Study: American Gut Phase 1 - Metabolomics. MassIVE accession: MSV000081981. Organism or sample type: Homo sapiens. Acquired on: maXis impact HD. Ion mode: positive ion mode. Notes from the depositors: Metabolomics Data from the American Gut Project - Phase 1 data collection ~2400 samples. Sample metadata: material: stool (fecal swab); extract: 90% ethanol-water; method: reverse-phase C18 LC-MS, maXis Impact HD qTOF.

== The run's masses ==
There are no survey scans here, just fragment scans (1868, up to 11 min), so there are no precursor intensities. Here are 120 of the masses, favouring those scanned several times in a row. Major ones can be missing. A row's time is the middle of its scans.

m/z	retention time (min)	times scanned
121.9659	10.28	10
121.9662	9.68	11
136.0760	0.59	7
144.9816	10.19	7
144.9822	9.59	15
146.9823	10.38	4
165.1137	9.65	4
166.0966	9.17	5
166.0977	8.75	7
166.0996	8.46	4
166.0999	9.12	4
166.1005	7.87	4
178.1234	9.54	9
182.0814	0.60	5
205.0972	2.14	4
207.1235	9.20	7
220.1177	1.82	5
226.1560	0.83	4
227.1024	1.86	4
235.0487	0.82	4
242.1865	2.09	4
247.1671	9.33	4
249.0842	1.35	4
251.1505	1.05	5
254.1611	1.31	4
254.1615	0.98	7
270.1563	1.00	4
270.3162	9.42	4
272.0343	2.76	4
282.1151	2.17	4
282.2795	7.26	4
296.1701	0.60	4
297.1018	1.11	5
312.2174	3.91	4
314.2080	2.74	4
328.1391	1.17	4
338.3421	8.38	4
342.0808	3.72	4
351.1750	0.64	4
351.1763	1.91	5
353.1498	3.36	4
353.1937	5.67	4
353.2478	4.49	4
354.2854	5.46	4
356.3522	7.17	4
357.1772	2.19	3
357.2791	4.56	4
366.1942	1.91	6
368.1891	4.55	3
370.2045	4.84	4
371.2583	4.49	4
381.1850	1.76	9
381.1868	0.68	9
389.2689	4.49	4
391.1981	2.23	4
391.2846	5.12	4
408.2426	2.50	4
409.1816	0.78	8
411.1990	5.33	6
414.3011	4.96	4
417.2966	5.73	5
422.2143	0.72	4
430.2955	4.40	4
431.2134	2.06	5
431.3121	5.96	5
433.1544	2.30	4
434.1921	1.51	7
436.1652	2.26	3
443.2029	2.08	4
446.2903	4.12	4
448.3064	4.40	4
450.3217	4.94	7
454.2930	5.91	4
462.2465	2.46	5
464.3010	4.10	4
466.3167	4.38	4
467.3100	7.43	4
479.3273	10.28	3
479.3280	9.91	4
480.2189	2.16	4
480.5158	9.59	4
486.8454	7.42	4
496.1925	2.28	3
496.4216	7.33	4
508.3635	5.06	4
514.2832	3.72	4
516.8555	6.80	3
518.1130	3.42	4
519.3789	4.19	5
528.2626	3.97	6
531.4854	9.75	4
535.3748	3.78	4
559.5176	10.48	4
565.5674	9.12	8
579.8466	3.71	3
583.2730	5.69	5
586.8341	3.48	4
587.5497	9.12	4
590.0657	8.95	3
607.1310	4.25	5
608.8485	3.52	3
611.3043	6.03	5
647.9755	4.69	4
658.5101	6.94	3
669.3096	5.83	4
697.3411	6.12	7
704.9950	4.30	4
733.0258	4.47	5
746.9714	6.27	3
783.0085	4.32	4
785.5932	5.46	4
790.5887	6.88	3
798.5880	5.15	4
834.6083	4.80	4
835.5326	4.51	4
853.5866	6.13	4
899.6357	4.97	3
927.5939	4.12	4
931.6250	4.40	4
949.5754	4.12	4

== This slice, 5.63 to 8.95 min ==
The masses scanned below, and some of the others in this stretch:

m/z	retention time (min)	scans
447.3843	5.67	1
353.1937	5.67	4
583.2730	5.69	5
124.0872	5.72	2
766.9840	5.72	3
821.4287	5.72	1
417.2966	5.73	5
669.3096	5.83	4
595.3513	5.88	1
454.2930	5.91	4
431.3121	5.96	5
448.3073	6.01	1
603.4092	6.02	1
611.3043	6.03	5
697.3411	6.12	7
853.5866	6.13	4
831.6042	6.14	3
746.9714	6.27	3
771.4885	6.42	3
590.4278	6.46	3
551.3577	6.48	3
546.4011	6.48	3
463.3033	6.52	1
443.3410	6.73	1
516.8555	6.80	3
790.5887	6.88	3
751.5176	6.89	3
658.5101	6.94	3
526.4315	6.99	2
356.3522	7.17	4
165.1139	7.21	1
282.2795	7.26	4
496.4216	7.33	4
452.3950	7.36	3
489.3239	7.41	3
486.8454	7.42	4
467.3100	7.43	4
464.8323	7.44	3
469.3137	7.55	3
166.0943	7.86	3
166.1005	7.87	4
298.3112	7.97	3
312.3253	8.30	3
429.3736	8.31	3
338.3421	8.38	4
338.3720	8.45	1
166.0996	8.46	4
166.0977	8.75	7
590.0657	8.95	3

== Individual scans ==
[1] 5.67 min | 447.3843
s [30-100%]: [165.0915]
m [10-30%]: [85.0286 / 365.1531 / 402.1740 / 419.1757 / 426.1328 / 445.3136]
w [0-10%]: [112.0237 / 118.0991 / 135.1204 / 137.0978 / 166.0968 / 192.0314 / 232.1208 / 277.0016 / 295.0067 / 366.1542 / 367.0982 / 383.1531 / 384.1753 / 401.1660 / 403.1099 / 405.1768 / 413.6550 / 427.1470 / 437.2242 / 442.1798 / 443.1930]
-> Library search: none. Formula: undetermined. Fragments with one fitting formula: 165.0915 C10H13O2+, 85.0286 C4H5O2+.

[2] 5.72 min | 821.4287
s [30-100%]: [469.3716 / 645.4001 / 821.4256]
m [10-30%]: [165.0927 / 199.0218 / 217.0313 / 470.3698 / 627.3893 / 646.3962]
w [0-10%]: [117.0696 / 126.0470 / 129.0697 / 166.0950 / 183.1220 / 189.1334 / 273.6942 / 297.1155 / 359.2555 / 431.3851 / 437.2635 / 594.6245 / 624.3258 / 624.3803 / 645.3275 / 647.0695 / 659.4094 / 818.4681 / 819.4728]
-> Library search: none. Formula: undetermined. Fragments with one fitting formula: 129.0697 C10H9+, 117.0696 C9H9+.

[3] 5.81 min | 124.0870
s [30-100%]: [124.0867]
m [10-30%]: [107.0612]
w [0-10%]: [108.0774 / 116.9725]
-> C6H10N3+; most likely C6H9N3 as [M+H]+. No structure assigned. Confidence 0.92.
Ranked candidates for C6H9N3 [M+H]+:
- benzene-1,3,5-triamine, Nc1cc(N)cc(N)c1 0.33
- benzene-1,2,4-triamine, Nc1ccc(N)c(N)c1 0.16
- benzene-1,2,3-triamine, Nc1cccc(N)c1N 0.03
- not listed 0.48

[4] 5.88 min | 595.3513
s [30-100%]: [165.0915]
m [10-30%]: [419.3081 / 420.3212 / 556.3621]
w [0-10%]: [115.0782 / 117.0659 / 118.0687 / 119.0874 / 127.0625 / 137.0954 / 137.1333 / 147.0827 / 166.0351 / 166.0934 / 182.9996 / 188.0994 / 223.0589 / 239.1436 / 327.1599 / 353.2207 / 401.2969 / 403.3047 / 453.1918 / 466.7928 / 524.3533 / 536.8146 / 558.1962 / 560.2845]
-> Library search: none. Formula: undetermined. Fragments with one fitting formula: 165.0915 C10H13O2+, 117.0659 C4H9N2O2+.

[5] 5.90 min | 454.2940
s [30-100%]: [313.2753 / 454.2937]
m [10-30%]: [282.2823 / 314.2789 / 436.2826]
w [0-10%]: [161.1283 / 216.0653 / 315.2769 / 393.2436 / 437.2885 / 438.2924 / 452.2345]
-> lysophosphatidylethanolamine; LPE 16:0; C21H44NO7P; [M+H]+.

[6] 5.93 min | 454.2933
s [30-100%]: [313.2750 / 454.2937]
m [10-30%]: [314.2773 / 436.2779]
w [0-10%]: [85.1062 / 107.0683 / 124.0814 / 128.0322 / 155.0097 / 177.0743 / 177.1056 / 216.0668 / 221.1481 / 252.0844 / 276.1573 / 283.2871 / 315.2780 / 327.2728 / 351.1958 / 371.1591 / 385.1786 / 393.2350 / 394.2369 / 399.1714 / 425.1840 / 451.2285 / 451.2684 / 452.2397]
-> Fragments are those of a lysophosphatidylethanolamine. Mass fits LPE 16:0, C21H44NO7P, as [M+H]+.

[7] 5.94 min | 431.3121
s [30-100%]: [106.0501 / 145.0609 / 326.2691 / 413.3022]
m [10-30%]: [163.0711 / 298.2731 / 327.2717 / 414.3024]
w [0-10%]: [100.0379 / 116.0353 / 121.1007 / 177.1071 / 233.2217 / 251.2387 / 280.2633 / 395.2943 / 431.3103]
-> C22H43N2O6+; most likely C22H42N2O6 as [M+H]+. No structure assigned. Confidence 0.98. Likely class: Carboxylic acids and derivatives.
Ranked candidates for C22H42N2O6 [M+H]+:
- N-3-hydroxy-13-methyl-hexadecanoyl glycyl-serine, CC(C)CCCCCCCCCCCC(O)CC(=O)NCC(=O)NC(CO)C(=O)O 0.46
- CCCCCCCCCCCCCCC(O)CC(=O)NCC(=O)NC(CO)C(=O)O (in silico) 0.04
- not listed 0.50

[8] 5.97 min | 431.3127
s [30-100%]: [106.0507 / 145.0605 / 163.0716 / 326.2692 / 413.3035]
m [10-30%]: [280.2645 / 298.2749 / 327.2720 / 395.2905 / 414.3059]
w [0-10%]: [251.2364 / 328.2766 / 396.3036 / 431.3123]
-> C22H43N2O6+; most likely C22H42N2O6 as [M+H]+. No structure assigned. Confidence 0.99. Likely class: Carboxylic acids and derivatives.
Ranked candidates for C22H42N2O6 [M+H]+:
- N-3-hydroxy-13-methyl-hexadecanoyl glycyl-serine, CC(C)CCCCCCCCCCCC(O)CC(=O)NCC(=O)NC(CO)C(=O)O 0.46
- CCCCCCCCCCCCCCC(O)CC(=O)NCC(=O)NC(CO)C(=O)O (in silico) 0.04
- not listed 0.50

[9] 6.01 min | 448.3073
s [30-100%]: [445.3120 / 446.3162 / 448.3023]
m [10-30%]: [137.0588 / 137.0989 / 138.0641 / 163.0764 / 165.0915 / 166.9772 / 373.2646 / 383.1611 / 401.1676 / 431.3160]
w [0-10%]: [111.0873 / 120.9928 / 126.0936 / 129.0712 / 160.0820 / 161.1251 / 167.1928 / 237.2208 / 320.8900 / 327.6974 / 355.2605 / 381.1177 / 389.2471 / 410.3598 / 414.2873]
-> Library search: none. Formula: undetermined. Fragments with one fitting formula: 165.0915 C10H13O2+.

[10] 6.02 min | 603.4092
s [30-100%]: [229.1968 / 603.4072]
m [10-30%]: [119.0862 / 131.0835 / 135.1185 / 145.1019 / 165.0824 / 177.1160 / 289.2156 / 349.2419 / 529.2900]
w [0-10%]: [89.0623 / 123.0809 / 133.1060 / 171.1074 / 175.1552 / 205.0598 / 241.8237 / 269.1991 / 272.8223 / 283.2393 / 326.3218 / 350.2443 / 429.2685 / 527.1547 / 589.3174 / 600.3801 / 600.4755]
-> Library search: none. Formula: undetermined. Fragments with one fitting formula: 145.1019 C11H13+, 123.0809 C8H11O+, 119.0862 C9H11+.

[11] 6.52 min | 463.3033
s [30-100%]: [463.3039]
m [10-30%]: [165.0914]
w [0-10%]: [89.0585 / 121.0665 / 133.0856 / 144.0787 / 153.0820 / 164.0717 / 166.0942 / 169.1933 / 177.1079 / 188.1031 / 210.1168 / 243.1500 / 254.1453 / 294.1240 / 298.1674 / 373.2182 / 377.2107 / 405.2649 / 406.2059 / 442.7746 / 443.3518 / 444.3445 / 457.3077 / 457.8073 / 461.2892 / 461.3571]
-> C25H44NaO6+; most likely C25H44O6 as [M+Na]+. No structure assigned. This ion alone may not settle the call. Confidence 0.92.

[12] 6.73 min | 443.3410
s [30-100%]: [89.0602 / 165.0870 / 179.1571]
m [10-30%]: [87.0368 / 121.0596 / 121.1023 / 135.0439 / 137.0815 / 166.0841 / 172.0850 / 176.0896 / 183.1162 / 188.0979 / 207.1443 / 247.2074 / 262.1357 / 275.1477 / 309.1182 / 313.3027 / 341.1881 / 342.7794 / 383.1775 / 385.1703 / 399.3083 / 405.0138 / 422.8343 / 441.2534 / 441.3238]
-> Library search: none. Formula: undetermined. Fragments with one fitting formula: 137.0815 C5H13O4+, 89.0602 C4H9O2+. Often a marker: 89.0602 (polyethylene glycol unit); isomers are possible.

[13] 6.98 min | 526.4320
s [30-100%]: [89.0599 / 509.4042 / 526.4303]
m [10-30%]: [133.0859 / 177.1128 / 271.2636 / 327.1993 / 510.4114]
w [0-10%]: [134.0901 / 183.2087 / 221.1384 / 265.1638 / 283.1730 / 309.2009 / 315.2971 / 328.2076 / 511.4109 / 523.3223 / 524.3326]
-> C27H60NO8+; most likely C27H56O8 as [M+NH4]+. No structure assigned. Confidence 0.90. Likely class: Organooxygen compounds.
Ranked candidates for C27H56O8 [M+NH4]+:
- CCCCCCCCCCCCCOCCOCCOCCOCCOCCOCCOCCO 0.23
- CC(C)CCCCCCCCCCOCCOCCOCCOCCOCCOCCOCCO 0.16
- not listed 0.61

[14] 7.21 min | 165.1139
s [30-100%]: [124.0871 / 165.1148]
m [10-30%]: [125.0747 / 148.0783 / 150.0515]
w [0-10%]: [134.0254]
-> Best ion formula, uncertain: C8H13N4+. This ion alone may not settle the call. Confidence 0.51.

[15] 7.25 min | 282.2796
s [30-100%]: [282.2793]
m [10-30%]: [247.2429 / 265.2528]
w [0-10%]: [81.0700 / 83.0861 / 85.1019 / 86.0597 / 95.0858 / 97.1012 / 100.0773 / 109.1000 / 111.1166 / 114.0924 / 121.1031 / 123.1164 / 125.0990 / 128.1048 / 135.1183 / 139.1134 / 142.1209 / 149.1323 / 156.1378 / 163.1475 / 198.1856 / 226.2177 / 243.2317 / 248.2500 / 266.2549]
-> C18H36NO+; most likely C18H35NO as [M+H]+. No structure assigned. Confidence 0.92. Likely class: Fatty Acyls.

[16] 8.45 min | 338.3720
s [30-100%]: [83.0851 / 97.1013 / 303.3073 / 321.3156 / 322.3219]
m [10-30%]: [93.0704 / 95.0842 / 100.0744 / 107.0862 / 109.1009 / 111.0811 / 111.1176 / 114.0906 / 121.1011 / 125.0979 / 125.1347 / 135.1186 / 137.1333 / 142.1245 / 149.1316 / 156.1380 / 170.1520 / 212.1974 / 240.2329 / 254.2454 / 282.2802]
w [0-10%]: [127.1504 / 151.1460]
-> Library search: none. Formula: undetermined. Fragments with one fitting formula: 121.1011 C9H13+, 111.0811 C7H11O+, 109.1009 C8H13+, 97.1013 C7H13+, 93.0704 C7H9+.

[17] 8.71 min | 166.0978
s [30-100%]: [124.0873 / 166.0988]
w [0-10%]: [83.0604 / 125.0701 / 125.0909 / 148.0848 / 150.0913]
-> C8H12N3O+; most likely C8H11N3O as [M+H]+. No structure assigned. Confidence 0.99. Likely class: Organonitrogen compounds.
Ranked candidates for C8H11N3O [M+H]+:
- N-(4,6-dimethylpyrimidin-2-yl)acetamide, CC(=O)Nc1nc(C)cc(C)n1 0.05
- N-(2,5-dimethylpyrimidin-4-yl)acetamide, CC(=O)Nc1nc(C)ncc1C (in silico) 0.05
- not listed 0.90

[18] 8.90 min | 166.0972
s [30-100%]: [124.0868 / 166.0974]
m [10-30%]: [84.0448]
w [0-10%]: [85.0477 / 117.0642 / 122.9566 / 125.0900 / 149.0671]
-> C8H12N3O+; most likely C8H11N3O as [M+H]+. No structure assigned. Confidence 0.96. Likely class: Organonitrogen compounds.
Ranked candidates for C8H11N3O [M+H]+:
- N-(4,6-dimethylpyrimidin-2-yl)acetamide, CC(=O)Nc1nc(C)cc(C)n1 0.05
- N-(2,5-dimethylpyrimidin-4-yl)acetamide, CC(=O)Nc1nc(C)ncc1C (in silico) 0.05
- not listed 0.90

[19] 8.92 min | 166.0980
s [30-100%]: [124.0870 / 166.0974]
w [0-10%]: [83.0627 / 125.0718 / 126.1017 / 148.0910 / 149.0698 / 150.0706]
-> C8H12N3O+; most likely C8H11N3O as [M+H]+. No structure assigned. Confidence 0.97. Likely class: Organonitrogen compounds.
Ranked candidates for C8H11N3O [M+H]+:
- N-(4,6-dimethylpyrimidin-2-yl)acetamide, CC(=O)Nc1nc(C)cc(C)n1 0.05
- N-(2,5-dimethylpyrimidin-4-yl)acetamide, CC(=O)Nc1nc(C)ncc1C (in silico) 0.05
- not listed 0.90

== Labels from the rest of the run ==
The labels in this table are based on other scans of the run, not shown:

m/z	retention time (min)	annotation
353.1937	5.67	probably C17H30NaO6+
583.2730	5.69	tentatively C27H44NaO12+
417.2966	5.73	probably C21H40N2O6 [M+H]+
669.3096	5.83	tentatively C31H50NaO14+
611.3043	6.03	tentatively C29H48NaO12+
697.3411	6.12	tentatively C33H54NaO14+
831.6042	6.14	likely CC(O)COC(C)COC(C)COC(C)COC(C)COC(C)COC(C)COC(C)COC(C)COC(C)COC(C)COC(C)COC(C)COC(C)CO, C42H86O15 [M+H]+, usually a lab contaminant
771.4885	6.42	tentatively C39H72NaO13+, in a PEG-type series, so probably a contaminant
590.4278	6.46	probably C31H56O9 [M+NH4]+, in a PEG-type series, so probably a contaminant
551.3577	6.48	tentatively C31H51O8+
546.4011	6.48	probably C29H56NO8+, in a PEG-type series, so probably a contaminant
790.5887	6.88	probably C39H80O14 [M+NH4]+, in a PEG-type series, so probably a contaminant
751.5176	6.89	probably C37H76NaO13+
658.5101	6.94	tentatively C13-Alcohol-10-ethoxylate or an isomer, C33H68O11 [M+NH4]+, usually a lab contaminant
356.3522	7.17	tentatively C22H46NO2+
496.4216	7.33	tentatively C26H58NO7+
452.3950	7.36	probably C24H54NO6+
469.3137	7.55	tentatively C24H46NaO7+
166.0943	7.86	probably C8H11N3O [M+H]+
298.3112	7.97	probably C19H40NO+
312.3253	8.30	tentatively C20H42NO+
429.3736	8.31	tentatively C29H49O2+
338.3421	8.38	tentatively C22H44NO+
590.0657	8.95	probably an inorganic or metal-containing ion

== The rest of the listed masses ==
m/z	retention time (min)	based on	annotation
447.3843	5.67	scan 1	not assigned
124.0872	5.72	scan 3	probably C6H9N3 [M+H]+
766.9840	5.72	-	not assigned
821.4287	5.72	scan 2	not assigned
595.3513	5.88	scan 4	not assigned
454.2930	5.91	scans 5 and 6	LPE 16:0, C21H44NO7P [M+H]+
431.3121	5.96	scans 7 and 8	probably C22H42N2O6 [M+H]+
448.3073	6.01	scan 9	not assigned
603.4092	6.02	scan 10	not assigned
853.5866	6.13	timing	probably [M+Na]+ of the molecule that gives 831.6042 (C42H86O15), usually a lab contaminant
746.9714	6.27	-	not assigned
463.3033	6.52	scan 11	probably C25H44O6 [M+Na]+
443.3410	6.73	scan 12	not assigned
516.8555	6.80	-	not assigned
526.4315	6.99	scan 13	probably C27H56O8 [M+NH4]+, in a PEG-type series, so probably a contaminant
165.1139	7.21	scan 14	tentatively C8H13N4+
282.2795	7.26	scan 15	probably C18H35NO [M+H]+
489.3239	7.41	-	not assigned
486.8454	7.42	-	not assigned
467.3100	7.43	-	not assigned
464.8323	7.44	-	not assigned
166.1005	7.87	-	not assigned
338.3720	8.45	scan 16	not assigned
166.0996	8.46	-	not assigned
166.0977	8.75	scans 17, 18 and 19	probably C8H11N3O [M+H]+

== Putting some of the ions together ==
- At 6.14 min, 2 masses probably come from one molecule, likely CC(O)COC(C)COC(C)COC(C)COC(C)COC(C)COC(C)COC(C)COC(C)COC(C)COC(C)COC(C)COC(C)COC(C)CO (C42H86O15), usually a lab contaminant: 831.6042 [M+H]+ and 853.5866 [M+Na]+.